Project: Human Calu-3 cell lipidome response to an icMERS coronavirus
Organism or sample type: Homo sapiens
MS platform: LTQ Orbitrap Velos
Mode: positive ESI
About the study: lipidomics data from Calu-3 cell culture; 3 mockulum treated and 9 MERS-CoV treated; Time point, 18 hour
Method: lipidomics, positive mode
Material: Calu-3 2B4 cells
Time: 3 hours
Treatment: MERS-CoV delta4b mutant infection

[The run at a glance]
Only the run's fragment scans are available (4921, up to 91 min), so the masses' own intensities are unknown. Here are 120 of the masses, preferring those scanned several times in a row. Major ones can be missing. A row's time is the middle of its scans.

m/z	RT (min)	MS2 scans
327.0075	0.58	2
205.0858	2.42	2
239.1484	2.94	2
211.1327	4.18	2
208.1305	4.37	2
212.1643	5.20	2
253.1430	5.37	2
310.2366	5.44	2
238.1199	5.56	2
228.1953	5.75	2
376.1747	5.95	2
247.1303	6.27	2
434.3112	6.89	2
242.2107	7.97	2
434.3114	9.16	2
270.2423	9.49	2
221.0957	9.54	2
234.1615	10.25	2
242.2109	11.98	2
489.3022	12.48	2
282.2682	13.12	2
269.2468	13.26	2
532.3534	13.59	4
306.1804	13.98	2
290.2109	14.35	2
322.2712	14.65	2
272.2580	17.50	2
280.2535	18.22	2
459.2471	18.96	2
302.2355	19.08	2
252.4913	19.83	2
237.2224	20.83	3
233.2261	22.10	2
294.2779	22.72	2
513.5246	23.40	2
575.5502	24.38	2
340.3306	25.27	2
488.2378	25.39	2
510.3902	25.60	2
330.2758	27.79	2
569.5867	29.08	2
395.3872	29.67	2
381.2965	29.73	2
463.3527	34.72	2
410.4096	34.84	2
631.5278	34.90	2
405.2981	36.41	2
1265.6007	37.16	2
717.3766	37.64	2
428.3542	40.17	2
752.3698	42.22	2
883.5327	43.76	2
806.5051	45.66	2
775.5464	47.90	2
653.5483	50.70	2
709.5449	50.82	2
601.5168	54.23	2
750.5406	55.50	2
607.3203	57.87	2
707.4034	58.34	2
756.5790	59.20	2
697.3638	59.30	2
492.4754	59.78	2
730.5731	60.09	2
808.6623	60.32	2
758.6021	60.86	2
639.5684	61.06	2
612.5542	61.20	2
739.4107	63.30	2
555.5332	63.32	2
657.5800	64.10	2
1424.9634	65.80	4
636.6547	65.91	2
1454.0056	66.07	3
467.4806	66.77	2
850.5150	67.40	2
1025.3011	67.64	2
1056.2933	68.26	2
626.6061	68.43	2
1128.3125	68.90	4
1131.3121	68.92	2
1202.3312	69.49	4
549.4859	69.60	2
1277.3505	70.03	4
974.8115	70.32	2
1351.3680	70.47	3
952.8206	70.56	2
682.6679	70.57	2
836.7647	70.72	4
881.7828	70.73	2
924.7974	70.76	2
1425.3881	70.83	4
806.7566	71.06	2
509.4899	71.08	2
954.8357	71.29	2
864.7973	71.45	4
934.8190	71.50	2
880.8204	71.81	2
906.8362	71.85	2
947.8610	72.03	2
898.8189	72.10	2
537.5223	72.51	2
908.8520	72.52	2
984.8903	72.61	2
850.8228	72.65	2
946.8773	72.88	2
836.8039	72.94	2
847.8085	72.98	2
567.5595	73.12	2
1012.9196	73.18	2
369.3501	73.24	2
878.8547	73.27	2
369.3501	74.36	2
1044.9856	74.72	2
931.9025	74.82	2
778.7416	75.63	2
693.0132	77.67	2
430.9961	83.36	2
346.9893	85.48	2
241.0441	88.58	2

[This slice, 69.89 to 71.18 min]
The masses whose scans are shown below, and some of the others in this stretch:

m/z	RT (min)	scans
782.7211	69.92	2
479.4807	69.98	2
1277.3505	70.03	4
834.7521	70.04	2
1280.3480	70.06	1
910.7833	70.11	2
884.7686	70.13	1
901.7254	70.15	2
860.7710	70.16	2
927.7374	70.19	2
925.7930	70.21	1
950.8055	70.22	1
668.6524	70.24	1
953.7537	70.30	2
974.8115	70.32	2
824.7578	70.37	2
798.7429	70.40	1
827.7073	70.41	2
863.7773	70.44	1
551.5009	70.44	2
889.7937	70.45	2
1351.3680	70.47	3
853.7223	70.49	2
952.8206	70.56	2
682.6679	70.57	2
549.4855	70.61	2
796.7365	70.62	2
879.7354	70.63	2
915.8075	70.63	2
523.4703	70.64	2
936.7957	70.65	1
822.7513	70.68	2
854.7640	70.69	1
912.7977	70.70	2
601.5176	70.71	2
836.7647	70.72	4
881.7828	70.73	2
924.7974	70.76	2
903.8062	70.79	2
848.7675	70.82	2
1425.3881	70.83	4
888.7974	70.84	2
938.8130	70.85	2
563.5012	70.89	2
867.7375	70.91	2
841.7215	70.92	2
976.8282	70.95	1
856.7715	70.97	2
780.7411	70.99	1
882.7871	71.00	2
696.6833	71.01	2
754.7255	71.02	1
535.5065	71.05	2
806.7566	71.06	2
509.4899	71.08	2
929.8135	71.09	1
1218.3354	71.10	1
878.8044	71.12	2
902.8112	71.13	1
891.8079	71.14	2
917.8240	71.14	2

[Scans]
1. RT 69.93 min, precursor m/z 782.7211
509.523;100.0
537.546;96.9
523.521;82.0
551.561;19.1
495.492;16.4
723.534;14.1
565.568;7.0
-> Best ion formula, uncertain: C48H96NO6+.

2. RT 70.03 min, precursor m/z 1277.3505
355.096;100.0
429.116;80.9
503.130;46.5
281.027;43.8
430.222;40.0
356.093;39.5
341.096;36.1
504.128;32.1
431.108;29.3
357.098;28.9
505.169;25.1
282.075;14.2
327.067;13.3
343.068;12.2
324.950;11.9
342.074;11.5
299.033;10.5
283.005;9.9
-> Likely siloxane background ion. This scan alone may not settle the call.

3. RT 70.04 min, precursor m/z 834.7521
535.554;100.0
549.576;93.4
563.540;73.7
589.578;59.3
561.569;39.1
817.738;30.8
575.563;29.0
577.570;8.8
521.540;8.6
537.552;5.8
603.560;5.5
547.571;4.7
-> Best ion formula, uncertain: C52H100NO6+.

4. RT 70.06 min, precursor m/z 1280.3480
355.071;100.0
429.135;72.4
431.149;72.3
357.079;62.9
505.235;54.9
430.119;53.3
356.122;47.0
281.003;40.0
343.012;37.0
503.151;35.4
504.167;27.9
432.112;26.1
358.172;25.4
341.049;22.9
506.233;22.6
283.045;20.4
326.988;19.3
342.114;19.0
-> Likely siloxane background ion. This scan alone may not settle the call.

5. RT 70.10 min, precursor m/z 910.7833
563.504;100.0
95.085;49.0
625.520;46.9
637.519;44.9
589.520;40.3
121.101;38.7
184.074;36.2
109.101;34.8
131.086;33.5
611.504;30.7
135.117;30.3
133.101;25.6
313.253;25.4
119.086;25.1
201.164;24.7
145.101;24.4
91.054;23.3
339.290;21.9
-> Level 3: TG 55:6 | C58H100O6 | [M+NH4]+.
Peak formulas, by exact mass:
- 637.519 C42H69O4+
- 625.520 C41H69O4+
- 611.504 C40H67O4+
- 589.520 C38H69O4+
- 563.504 C36H67O4+
- 339.290 C21H39O3+
- 313.253 C22H33O+
- 201.164 C15H21+
- 145.101 C11H13+
- 135.117 C10H15+
- 133.101 C10H13+
- 131.086 C10H11+
- 121.101 C9H13+
- 119.086 C9H11+
- 109.101 C8H13+
- 95.085 C7H11+
- 91.054 C7H7+

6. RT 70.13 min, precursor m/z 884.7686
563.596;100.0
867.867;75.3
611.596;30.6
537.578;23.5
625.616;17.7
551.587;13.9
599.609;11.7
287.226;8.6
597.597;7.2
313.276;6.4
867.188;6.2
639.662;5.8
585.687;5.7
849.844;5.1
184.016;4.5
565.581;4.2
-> Best ion formula, uncertain: C56H102NO6+. This scan alone may not settle the call.

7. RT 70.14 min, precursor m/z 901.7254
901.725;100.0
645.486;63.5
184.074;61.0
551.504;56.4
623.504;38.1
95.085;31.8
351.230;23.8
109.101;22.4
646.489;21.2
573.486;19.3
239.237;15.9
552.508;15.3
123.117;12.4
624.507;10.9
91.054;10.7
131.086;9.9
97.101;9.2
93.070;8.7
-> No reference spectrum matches. Formula: undetermined. By mass alone: 131.086 C10H11+, 123.117 C9H15+, 109.101 C8H13+, 97.101 C7H13+, 95.085 C7H11+, 93.070 C7H9+, 91.054 C7H7+. Possible markers: 91.054 (benzyl or tropylium).

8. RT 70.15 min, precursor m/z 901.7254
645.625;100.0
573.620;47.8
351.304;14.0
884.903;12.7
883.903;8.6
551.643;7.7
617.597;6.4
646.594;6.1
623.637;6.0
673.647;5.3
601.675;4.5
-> Best ion formula, uncertain: C57H98NaO6+. This scan alone may not settle the call.

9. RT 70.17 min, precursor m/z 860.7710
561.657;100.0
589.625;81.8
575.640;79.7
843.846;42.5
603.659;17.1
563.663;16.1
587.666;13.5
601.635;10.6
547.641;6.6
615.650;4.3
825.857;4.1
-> Best ion formula, uncertain: C54H102NO6+. This scan alone may not settle the call.

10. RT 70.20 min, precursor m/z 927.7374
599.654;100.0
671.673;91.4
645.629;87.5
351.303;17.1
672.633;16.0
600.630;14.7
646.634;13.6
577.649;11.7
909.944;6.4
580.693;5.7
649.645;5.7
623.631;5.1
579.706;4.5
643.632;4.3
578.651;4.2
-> The ion is C59H100NaO6+. Class: Glycerolipids. This scan alone may not settle the call.
Peak formulas, by exact mass:
- 671.673 C46H87O2+

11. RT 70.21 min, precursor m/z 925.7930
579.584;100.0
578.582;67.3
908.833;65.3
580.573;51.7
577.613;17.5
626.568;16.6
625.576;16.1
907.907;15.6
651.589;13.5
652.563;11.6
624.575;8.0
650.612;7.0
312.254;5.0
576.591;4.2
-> Best ion formula, uncertain: C58H105N2O6+. This ion alone may not settle the call.

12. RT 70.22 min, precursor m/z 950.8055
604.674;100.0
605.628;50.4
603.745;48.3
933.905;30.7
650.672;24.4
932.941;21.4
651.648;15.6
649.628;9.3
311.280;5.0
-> Best ion formula, uncertain: C61H106NO6+. The selected precursor is its M+2 isotope peak.

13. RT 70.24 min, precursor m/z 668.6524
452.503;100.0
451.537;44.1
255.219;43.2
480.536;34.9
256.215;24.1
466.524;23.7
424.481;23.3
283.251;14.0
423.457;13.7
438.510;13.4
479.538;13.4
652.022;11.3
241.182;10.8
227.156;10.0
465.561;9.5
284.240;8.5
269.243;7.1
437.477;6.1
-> The ion is C42H86NO4+. This scan alone may not settle the call.

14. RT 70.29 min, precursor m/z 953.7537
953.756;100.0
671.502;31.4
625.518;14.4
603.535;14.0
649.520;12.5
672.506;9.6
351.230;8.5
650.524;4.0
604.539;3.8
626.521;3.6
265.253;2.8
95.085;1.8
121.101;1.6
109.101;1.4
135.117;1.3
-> Best ion formula, uncertain: C61H102NaO6+.
Peak formulas, by exact mass:
- 953.756 C61H102NaO6+ precursor
- 649.520 C43H69O4+
- 603.535 C39H71O4+
- 351.230 C22H32NaO2+
- 265.253 C18H33O+
- 135.117 C10H15+
- 121.101 C9H13+
- 109.101 C8H13+
- 95.085 C7H11+

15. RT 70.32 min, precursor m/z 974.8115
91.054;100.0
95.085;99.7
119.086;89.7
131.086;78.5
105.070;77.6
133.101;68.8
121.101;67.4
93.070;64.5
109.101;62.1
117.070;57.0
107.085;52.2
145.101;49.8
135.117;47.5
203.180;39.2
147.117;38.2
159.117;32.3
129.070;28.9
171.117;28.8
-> Best ion formula, uncertain: C63H108NO6+.
Peak formulas, by exact mass:
- 203.180 C15H23+
- 171.117 C13H15+
- 159.117 C12H15+
- 147.117 C11H15+
- 145.101 C11H13+
- 135.117 C10H15+
- 133.101 C10H13+
- 131.086 C10H11+
- 129.070 C10H9+
- 121.101 C9H13+
- 119.086 C9H11+
- 117.070 C9H9+
- 109.101 C8H13+
- 107.085 C8H11+
- 105.070 C8H9+
- 95.085 C7H11+
- 93.070 C7H9+
- 91.054 C7H7+

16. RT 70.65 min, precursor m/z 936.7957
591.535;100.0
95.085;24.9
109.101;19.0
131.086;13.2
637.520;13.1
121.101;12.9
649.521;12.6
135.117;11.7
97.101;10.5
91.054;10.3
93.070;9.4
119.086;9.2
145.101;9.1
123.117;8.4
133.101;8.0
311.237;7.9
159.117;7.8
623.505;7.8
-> [M+NH4]+ of TG 57:7, C60H102O6 (rule-based lipid annotation).
Peak formulas, by exact mass:
- 649.521 C43H69O4+
- 637.520 C42H69O4+
- 623.505 C41H67O4+
- 591.535 C38H71O4+
- 311.237 C22H31O+
- 159.117 C12H15+
- 145.101 C11H13+
- 135.117 C10H15+
- 133.101 C10H13+
- 131.086 C10H11+
- 123.117 C9H15+
- 121.101 C9H13+
- 119.086 C9H11+
- 109.101 C8H13+
- 97.101 C7H13+
- 95.085 C7H11+
- 93.070 C7H9+
- 91.054 C7H7+

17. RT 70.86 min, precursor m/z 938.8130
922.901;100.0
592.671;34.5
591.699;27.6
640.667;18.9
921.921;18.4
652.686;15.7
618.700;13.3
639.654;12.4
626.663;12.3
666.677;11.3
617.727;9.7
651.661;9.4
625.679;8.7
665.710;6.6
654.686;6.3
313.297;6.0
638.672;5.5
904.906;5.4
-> Best ion formula, uncertain: C60H108NO6+.

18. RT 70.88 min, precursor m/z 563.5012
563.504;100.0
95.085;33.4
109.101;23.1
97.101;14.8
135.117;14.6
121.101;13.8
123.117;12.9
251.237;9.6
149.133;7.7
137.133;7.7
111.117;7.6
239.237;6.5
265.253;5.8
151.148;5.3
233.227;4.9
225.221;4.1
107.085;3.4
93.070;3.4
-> The ion is C36H67O4+. Class: Glycerolipids.
Peak formulas, by exact mass:
- 563.504 C36H67O4+ precursor
- 265.253 C18H33O+
- 251.237 C17H31O+
- 239.237 C16H31O+
- 233.227 C17H29+
- 225.221 C15H29O+
- 151.148 C11H19+
- 149.133 C11H17+
- 137.133 C10H17+
- 135.117 C10H15+
- 123.117 C9H15+
- 121.101 C9H13+
- 111.117 C8H15+
- 109.101 C8H13+
- 107.085 C8H11+
- 97.101 C7H13+
- 95.085 C7H11+
- 93.070 C7H9+

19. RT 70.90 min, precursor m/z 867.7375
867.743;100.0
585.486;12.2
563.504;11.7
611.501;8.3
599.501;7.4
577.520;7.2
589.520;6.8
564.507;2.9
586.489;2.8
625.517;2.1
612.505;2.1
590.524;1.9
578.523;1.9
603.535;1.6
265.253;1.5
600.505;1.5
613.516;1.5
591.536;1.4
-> Likely formula C54H100O6 ([M+Na]+, ion C54H100NaO6+). Class: Glycerolipids.
Peak formulas, by exact mass:
- 867.743 C54H100NaO6+ precursor
- 625.517 C39H70NaO4+
- 613.516 C38H70NaO4+
- 611.501 C38H68NaO4+
- 591.536 C38H71O4+
- 563.504 C36H67O4+
- 265.253 C18H33O+

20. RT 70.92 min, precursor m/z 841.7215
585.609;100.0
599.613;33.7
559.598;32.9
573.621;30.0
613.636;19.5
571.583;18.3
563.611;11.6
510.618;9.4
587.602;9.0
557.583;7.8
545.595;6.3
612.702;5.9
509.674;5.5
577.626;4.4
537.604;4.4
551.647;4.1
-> The ion is C52H98NaO6+. This scan alone may not settle the call.

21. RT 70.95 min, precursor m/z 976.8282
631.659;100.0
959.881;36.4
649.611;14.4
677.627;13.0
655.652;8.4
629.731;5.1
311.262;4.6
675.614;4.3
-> Best ion formula, uncertain: C63H110NO6+. This scan alone may not settle the call.

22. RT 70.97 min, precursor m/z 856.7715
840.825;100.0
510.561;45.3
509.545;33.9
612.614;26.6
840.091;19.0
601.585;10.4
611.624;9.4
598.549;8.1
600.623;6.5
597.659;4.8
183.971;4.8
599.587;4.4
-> Best ion formula, uncertain: C55H102NO5+. This scan alone may not settle the call. Much of the strong signal is not assigned to this ion.

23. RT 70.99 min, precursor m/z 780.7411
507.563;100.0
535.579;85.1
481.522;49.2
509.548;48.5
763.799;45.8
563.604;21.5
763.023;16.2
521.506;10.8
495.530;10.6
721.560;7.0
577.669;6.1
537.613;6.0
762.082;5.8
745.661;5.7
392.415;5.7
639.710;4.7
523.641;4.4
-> The ion is C49H98NO5+. This scan alone may not settle the call.

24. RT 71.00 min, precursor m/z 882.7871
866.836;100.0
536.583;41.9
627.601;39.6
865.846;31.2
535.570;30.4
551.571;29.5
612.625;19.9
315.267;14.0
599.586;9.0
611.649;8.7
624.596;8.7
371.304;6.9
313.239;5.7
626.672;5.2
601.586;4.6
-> Best ion formula, uncertain: C57H104NO5+. This scan alone may not settle the call. Much of the strong signal is not assigned to this ion.

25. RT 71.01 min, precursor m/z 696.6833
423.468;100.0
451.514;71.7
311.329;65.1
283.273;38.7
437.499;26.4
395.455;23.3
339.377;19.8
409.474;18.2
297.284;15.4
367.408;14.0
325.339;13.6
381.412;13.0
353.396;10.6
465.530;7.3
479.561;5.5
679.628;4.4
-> Best ion formula, uncertain: C44H90NO4+. This scan alone may not settle the call.

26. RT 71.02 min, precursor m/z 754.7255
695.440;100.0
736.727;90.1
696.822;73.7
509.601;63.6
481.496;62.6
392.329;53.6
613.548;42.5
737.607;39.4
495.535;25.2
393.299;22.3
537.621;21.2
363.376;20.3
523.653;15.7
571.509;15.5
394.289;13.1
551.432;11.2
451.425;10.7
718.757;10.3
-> Best ion formula, uncertain: C47H96NO5+.

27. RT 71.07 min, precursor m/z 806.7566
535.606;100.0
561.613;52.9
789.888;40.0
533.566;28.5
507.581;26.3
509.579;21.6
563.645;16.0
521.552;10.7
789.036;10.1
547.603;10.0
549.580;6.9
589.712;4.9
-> Best ion formula, uncertain: C51H100NO5+.

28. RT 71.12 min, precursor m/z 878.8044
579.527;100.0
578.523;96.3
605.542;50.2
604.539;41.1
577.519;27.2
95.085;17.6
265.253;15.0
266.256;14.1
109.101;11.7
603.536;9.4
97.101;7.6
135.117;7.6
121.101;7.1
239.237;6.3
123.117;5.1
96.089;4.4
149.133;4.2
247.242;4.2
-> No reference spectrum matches. Formula: undetermined. By mass alone: 135.117 C10H15+, 123.117 C9H15+, 121.101 C9H13+, 109.101 C8H13+, 97.101 C7H13+, 95.085 C7H11+.

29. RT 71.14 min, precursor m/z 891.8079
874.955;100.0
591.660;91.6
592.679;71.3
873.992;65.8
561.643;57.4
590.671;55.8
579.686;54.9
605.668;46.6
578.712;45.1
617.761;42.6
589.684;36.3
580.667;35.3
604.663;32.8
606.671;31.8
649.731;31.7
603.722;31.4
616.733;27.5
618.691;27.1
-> Best ion formula, uncertain: C55H107N2O6+. This ion alone may not settle the call.

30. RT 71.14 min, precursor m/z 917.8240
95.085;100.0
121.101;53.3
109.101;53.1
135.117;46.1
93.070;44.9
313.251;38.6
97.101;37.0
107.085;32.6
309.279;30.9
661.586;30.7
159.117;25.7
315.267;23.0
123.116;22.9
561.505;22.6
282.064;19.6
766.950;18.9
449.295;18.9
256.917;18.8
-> Best ion formula, uncertain: C57H109N2O6+. This scan alone may not settle the call.
Chance of each structure for C57H105NO6 [M+NH4]+:
- [3-amino-2,3-di(octadec-9-enoyloxy)propyl] octadec-9-enoate, CCCCCCCCC=CCCCCCCCC(=O)OCC(OC(=O)CCCCCCCC=CCCCCCCCC)C(N)OC(=O)CCCCCCCC=CCCCCCCCC: 0.16
- other: 0.84
Peak formulas, by exact mass:
- 661.586 C41H77N2O4+
- 309.279 C20H37O2+
- 159.117 C12H15+
- 135.117 C10H15+
- 123.116 C9H15+
- 121.101 C9H13+
- 109.101 C8H13+
- 107.085 C8H11+
- 97.101 C7H13+
- 95.085 C7H11+
- 93.070 C7H9+

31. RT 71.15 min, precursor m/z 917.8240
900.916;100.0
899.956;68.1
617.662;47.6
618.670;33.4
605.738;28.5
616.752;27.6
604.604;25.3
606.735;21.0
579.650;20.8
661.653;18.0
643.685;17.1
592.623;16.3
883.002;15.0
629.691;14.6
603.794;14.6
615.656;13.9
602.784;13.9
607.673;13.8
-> Best ion formula, uncertain: C57H109N2O6+. This scan alone may not settle the call.

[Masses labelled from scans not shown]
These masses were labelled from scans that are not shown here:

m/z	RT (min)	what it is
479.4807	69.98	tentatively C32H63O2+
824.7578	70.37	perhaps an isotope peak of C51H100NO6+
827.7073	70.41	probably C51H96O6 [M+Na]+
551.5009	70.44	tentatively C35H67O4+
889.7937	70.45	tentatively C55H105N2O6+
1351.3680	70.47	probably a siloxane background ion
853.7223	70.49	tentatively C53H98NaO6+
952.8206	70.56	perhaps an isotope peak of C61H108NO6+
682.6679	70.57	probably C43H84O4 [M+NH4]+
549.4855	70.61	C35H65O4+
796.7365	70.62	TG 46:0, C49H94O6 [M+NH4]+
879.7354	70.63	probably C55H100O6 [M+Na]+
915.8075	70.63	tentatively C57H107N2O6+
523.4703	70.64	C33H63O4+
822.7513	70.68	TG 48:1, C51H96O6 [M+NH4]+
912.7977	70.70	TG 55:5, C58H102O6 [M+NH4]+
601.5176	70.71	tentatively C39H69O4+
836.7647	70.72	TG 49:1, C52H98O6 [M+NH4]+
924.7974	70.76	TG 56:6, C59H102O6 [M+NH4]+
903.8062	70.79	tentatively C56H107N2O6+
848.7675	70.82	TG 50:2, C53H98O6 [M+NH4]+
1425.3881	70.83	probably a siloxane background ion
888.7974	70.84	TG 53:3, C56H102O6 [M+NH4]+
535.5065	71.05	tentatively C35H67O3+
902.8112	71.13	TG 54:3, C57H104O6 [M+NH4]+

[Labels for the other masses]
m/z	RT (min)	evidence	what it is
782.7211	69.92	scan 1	tentatively C48H96NO6+
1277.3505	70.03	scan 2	probably a siloxane background ion
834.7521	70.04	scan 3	tentatively C52H100NO6+
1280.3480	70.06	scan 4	probably a siloxane background ion
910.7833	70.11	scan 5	TG 55:6, C58H100O6 [M+NH4]+
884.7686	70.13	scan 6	tentatively C56H102NO6+
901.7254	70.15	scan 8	tentatively C57H98NaO6+
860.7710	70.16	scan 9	tentatively C54H102NO6+
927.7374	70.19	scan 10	probably C59H100NaO6+
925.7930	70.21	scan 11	tentatively C58H105N2O6+
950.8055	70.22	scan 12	perhaps an isotope peak of C61H106NO6+
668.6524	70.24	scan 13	probably C42H86NO4+
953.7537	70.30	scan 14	tentatively C61H102NaO6+
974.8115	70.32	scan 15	tentatively C63H108NO6+
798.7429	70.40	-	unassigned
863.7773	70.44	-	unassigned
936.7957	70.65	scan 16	TG 57:7, C60H102O6 [M+NH4]+
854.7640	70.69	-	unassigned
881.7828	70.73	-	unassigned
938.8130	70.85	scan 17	tentatively C60H108NO6+
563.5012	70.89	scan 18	C36H67O4+
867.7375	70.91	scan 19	probably C54H100O6 [M+Na]+
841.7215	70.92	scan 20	probably C52H98NaO6+
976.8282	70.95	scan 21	tentatively C63H110NO6+
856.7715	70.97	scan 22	tentatively C55H102NO5+ (the spectrum may be mixed)
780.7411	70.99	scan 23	probably C49H98NO5+
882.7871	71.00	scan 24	tentatively C57H104NO5+ (the spectrum may be mixed)
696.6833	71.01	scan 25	tentatively C44H90NO4+
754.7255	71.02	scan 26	tentatively C47H96NO5+
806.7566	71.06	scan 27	tentatively C51H100NO5+
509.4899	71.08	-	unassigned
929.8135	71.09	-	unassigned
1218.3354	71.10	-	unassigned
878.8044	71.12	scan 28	unassigned
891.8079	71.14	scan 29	tentatively C55H107N2O6+
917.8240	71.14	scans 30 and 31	tentatively C57H109N2O6+